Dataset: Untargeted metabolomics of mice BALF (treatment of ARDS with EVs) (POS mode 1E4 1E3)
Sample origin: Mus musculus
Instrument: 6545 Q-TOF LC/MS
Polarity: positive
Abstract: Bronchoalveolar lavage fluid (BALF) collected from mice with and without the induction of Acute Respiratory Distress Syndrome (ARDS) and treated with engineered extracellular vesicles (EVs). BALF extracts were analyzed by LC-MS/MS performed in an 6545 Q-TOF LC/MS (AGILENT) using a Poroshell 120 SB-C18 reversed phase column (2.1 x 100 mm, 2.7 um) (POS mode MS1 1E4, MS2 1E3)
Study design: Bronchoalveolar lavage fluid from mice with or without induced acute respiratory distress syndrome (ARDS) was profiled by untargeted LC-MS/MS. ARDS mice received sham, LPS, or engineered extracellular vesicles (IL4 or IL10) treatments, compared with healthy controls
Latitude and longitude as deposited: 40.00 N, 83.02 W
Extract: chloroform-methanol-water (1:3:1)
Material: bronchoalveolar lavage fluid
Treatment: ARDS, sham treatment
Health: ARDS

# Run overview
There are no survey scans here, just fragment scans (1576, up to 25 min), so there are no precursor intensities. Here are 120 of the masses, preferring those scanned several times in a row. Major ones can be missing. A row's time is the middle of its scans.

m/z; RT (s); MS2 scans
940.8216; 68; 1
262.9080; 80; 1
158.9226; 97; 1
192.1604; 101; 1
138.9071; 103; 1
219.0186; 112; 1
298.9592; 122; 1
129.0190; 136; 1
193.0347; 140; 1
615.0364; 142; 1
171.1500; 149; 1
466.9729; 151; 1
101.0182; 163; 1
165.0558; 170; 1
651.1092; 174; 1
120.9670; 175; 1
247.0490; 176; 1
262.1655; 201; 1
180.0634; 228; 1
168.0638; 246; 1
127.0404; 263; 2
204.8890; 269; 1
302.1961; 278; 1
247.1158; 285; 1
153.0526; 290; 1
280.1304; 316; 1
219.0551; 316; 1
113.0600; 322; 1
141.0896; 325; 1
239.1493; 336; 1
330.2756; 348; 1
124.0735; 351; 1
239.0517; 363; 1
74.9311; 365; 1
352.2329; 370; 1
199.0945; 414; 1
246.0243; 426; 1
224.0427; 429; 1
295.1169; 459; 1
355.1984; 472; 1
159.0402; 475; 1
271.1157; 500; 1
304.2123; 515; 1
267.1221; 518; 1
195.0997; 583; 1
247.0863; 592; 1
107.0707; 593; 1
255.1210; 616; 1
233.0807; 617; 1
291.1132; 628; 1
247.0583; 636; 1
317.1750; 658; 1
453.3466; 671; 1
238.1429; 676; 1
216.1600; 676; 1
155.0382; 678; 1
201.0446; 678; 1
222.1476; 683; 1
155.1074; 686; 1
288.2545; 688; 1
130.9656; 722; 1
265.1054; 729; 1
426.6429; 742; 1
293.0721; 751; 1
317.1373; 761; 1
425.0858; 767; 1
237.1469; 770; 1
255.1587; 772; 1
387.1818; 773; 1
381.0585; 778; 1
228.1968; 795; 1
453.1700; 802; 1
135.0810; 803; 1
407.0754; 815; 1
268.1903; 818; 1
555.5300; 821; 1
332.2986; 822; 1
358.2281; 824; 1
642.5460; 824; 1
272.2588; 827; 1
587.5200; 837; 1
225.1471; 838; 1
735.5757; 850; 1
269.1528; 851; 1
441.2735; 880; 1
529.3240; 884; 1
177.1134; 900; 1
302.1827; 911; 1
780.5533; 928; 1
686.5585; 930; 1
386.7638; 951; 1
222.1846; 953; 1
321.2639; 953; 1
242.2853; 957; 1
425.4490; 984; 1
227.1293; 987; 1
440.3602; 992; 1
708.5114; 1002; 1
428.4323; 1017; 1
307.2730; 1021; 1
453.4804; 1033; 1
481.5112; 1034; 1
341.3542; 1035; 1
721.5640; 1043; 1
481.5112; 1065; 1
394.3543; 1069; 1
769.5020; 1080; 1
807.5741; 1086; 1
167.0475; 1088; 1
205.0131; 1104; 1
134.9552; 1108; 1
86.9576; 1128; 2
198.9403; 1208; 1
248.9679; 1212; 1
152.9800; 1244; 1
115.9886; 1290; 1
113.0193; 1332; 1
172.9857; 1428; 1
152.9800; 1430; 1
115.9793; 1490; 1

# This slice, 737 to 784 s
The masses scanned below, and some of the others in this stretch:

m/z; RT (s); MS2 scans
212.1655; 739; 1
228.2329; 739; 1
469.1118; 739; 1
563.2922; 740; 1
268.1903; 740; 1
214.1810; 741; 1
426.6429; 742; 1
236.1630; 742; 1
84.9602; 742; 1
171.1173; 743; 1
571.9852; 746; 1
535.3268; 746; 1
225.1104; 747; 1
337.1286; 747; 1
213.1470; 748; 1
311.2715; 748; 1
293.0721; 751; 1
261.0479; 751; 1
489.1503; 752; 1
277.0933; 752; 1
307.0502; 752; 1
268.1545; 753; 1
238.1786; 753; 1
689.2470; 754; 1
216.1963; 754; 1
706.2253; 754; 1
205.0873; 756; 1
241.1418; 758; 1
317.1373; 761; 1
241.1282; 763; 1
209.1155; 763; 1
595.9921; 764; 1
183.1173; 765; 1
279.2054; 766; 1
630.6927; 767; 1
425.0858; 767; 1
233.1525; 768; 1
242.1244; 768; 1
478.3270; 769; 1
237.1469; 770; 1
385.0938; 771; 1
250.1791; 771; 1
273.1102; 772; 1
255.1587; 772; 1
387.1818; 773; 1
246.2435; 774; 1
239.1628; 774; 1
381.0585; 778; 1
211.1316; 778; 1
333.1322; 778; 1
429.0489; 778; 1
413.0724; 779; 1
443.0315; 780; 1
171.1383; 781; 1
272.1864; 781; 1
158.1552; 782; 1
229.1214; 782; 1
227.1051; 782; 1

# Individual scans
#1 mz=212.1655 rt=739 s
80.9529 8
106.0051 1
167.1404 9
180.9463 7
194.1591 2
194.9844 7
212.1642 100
Best ion formula, uncertain: C12H22NO2+.

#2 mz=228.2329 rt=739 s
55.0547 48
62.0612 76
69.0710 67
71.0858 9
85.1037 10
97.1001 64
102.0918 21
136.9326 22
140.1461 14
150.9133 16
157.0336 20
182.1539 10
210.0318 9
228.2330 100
Likely formula C14H29NO ([M+H]+, ion C14H30NO+).

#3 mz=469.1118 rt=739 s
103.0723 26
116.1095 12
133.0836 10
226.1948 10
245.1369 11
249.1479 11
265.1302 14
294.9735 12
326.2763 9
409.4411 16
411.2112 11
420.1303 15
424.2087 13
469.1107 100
Best ion formula, uncertain: C22H22NaO10+.

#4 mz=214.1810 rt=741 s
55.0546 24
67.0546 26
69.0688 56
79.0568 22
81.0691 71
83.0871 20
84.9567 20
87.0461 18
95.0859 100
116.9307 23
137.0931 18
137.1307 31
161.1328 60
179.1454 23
Likely formula C12H23NO2 ([M+H]+, ion C12H24NO2+).

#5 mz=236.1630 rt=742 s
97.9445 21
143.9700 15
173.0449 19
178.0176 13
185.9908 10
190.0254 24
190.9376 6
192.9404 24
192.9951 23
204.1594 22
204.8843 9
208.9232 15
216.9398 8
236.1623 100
Appears at about the same time as scan 4, and together they fit one molecule, C12H23NO2, as [M+H]+ there and [M+Na]+ here. The ion is then C12H23NNaO2+.

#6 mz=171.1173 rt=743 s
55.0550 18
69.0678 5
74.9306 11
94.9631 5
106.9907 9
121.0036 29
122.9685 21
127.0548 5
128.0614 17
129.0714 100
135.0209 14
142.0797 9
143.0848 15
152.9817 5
Best ion formula, uncertain: C13H15+. The call may need more than this one scan. Much of the strong signal is not assigned to this ion.

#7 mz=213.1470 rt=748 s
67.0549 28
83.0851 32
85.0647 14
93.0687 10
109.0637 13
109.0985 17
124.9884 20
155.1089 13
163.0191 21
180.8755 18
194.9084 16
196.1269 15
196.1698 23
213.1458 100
The ion is C10H22NaO3+. This ion alone may not settle the call.

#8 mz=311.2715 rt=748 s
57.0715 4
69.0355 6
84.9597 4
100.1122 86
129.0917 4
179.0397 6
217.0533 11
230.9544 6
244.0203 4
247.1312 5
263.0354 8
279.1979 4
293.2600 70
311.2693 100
Best ion formula, uncertain: C18H35N2O2+.
Peak assignments:
- m/z 100.1122 C6H14N+
- m/z 129.0917 C7H13O2+
- m/z 293.2600 C18H33N2O+ (H2O lost)
- m/z 311.2693 precursor

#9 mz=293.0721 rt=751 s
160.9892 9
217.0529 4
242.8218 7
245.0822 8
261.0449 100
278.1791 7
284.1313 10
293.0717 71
Best ion formula, uncertain: C12H13N4O3S+. A better scan would help confirm this.
Peak assignments:
- m/z 261.0449 C11H9N4O2S+ (CH4O lost)
- m/z 293.0717 precursor

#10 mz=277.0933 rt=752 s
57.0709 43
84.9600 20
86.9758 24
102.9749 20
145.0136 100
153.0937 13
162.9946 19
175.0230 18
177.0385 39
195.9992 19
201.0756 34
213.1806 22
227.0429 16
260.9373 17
Unknown.

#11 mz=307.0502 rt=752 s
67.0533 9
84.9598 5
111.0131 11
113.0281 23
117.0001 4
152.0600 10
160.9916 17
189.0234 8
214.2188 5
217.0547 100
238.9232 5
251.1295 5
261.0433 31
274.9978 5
Precursor loses CH2O2 to 261.0433, C6H10O4 to 160.9916.

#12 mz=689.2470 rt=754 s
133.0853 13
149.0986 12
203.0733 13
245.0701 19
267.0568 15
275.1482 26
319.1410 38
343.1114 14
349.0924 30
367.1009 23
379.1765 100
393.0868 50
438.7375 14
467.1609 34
Candidate ion formulas, none certain: C38H38N2NaO9+, score 0.22.

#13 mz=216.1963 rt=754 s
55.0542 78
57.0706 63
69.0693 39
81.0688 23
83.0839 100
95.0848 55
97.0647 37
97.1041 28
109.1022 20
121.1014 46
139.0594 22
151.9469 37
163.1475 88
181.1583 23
The ion is C12H26NO2+.
Peak assignments:
- m/z 55.0542 C4H7+
- m/z 57.0706 C4H9+
- m/z 69.0693 C5H9+
- m/z 95.0848 C7H11+
- m/z 97.0647 C6H9O+
- m/z 109.1022 C8H13+
- m/z 121.1014 C9H13+
- m/z 163.1475 C12H19+ (2 H2O + NH3 lost)
- m/z 181.1583 C12H21O+ (H2O + NH3 lost)

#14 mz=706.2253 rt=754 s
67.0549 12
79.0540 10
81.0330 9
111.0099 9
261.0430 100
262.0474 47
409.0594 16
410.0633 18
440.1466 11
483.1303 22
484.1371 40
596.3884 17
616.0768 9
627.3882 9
No confident match or formula.

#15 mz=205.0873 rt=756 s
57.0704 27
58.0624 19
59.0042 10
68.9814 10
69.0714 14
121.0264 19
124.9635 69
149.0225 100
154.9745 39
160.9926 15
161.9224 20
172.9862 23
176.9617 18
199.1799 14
Best ion formula, uncertain: C12H13O3+. Much of the strong signal is not assigned to this ion.

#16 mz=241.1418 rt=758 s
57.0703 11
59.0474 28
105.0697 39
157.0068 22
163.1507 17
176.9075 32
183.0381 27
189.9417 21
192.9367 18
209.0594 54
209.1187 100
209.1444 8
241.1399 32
No annotation.

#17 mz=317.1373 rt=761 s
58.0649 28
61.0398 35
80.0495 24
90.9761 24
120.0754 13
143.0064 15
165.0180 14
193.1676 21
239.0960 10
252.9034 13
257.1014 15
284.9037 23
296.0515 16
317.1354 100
No annotation.

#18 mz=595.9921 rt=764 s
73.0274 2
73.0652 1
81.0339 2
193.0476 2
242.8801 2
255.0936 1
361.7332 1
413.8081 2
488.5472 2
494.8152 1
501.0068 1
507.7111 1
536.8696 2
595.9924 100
No confident match or formula.

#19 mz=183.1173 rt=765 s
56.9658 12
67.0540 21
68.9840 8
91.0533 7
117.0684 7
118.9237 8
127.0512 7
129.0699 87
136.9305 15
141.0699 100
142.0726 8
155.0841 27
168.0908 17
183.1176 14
Best ion formula, uncertain: C14H15+. The call may need more than this one scan.
Peak assignments:
- m/z 67.0540 C5H7+
- m/z 129.0699 C10H9+ (C4H6 lost)
- m/z 141.0699 C11H9+ (C3H6 lost)
- m/z 183.1176 precursor

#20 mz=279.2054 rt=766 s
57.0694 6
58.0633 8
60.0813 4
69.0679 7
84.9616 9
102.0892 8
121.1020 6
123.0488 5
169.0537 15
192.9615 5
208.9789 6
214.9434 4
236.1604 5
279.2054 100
Unknown.

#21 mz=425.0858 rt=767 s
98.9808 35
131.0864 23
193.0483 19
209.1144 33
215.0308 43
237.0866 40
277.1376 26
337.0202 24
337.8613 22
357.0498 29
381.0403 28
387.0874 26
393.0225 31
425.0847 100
The ion is C20H18NaO9+. This ion alone may not settle the call.

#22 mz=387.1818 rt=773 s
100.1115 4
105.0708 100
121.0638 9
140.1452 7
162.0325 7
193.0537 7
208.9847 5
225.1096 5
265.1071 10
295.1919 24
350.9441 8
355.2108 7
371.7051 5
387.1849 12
Best ion formula, uncertain: C22H27O6+.
Chance of each structure for C22H26O6 [M+H]+:
- 43% Cc1ccc(C2OC3COC(c4ccc(C)cc4)OC3C(C(O)CO)O2)cc1
- 57% something else
Peak assignments:
- m/z 105.0708 C8H9+
- m/z 265.1071 C14H17O5+
- m/z 387.1849 precursor

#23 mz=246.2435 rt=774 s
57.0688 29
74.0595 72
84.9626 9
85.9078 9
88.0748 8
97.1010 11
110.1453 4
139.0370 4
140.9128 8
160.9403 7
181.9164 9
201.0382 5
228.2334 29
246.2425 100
Likely formula C14H31NO2 ([M+H]+, ion C14H32NO2+).
Peak assignments:
- m/z 74.0595 C3H8NO+
- m/z 97.1010 C7H13+
- m/z 228.2334 C14H30NO+ (H2O lost)
- m/z 246.2425 precursor

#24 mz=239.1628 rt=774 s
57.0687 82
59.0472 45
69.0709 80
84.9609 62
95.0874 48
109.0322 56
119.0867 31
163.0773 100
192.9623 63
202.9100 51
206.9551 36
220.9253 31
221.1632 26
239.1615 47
Unassigned.

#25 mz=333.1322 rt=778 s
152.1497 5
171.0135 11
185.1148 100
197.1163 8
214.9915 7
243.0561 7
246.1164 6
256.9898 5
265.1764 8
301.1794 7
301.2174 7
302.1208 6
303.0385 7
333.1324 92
Best ion formula, uncertain: C16H22NaO6+.
Peak assignments:
- m/z 185.1148 C8H18NaO3+
- m/z 333.1324 precursor

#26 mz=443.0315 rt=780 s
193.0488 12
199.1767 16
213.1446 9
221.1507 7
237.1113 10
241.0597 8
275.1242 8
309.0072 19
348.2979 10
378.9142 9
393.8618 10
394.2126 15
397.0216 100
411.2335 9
Best ion formula, uncertain: C19H17Cl2O8+.

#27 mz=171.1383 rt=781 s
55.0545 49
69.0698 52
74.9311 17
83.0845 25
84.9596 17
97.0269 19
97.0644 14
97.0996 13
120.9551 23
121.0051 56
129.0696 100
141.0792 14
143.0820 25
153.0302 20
Best ion formula, uncertain: C10H19O2+. Much of the strong signal is not assigned to this ion.

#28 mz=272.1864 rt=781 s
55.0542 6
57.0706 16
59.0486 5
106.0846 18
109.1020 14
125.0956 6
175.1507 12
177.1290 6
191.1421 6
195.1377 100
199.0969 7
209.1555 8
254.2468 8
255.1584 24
The ion is C14H26NO4+.
Peak assignments:
- m/z 55.0542 C4H7+
- m/z 57.0706 C4H9+
- m/z 59.0486 C3H7O+
- m/z 109.1020 C8H13+
- m/z 125.0956 C8H13O+
- m/z 195.1377 C12H19O2+ (C2H7NO2 lost)
- m/z 199.0969 C10H15O4+ (C4H11N lost)
- m/z 255.1584 C14H23O4+ (NH3 lost)

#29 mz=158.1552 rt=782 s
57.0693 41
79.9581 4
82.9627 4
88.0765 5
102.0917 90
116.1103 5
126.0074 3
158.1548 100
Likely formula C9H19NO ([M+H]+, ion C9H20NO+).
Peak assignments:
- m/z 57.0693 C4H9+
- m/z 88.0765 C4H10NO+ (C5H10 lost)
- m/z 102.0917 C5H12NO+ (C4H8 lost)
- m/z 158.1548 precursor

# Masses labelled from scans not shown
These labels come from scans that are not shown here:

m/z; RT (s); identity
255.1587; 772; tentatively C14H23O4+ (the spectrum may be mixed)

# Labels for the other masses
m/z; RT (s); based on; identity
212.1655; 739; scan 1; tentatively C12H22NO2+
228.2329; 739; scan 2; probably C14H29NO [M+H]+
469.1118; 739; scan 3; tentatively C22H22NaO10+
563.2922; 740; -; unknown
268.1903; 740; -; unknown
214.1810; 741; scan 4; probably C12H23NO2 [M+H]+
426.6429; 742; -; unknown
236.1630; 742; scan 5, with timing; probably [M+Na]+ of the molecule that gives 214.1810 (C12H23NO2)
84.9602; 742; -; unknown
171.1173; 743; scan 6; tentatively C13H15+ (the spectrum may be mixed)
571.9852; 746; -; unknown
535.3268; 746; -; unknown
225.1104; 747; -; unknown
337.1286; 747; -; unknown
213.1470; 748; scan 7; probably C10H22NaO3+
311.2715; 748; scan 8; tentatively C18H35N2O2+
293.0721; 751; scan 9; tentatively C12H13N4O3S+
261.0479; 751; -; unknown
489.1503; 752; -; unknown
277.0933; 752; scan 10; unknown
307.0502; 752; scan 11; unknown
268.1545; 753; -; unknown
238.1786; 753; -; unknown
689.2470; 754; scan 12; unknown
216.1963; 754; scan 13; C12H26NO2+
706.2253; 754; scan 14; unknown
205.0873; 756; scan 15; tentatively C12H13O3+ (the spectrum may be mixed)
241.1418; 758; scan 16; unknown
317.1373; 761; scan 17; unknown
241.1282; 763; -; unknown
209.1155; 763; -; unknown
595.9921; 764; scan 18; unknown
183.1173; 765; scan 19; tentatively C14H15+
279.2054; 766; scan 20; unknown
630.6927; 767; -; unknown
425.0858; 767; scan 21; probably C20H18NaO9+
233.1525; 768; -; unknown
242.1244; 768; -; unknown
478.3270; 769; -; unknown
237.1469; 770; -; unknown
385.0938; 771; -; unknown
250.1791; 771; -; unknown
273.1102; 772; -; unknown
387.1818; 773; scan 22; tentatively C22H27O6+
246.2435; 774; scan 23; probably C14H31NO2 [M+H]+
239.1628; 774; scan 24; unknown
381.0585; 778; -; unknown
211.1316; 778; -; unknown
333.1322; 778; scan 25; tentatively C16H22NaO6+
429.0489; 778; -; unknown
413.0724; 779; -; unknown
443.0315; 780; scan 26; tentatively C19H17Cl2O8+
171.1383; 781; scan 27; tentatively C10H19O2+ (the spectrum may be mixed)
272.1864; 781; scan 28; C14H26NO4+
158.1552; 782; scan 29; probably C9H19NO [M+H]+
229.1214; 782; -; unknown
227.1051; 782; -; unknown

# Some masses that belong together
- At 741 s, 2 masses probably come from one molecule, C12H23NO2: 214.1810 [M+H]+ and 236.1630 [M+Na]+.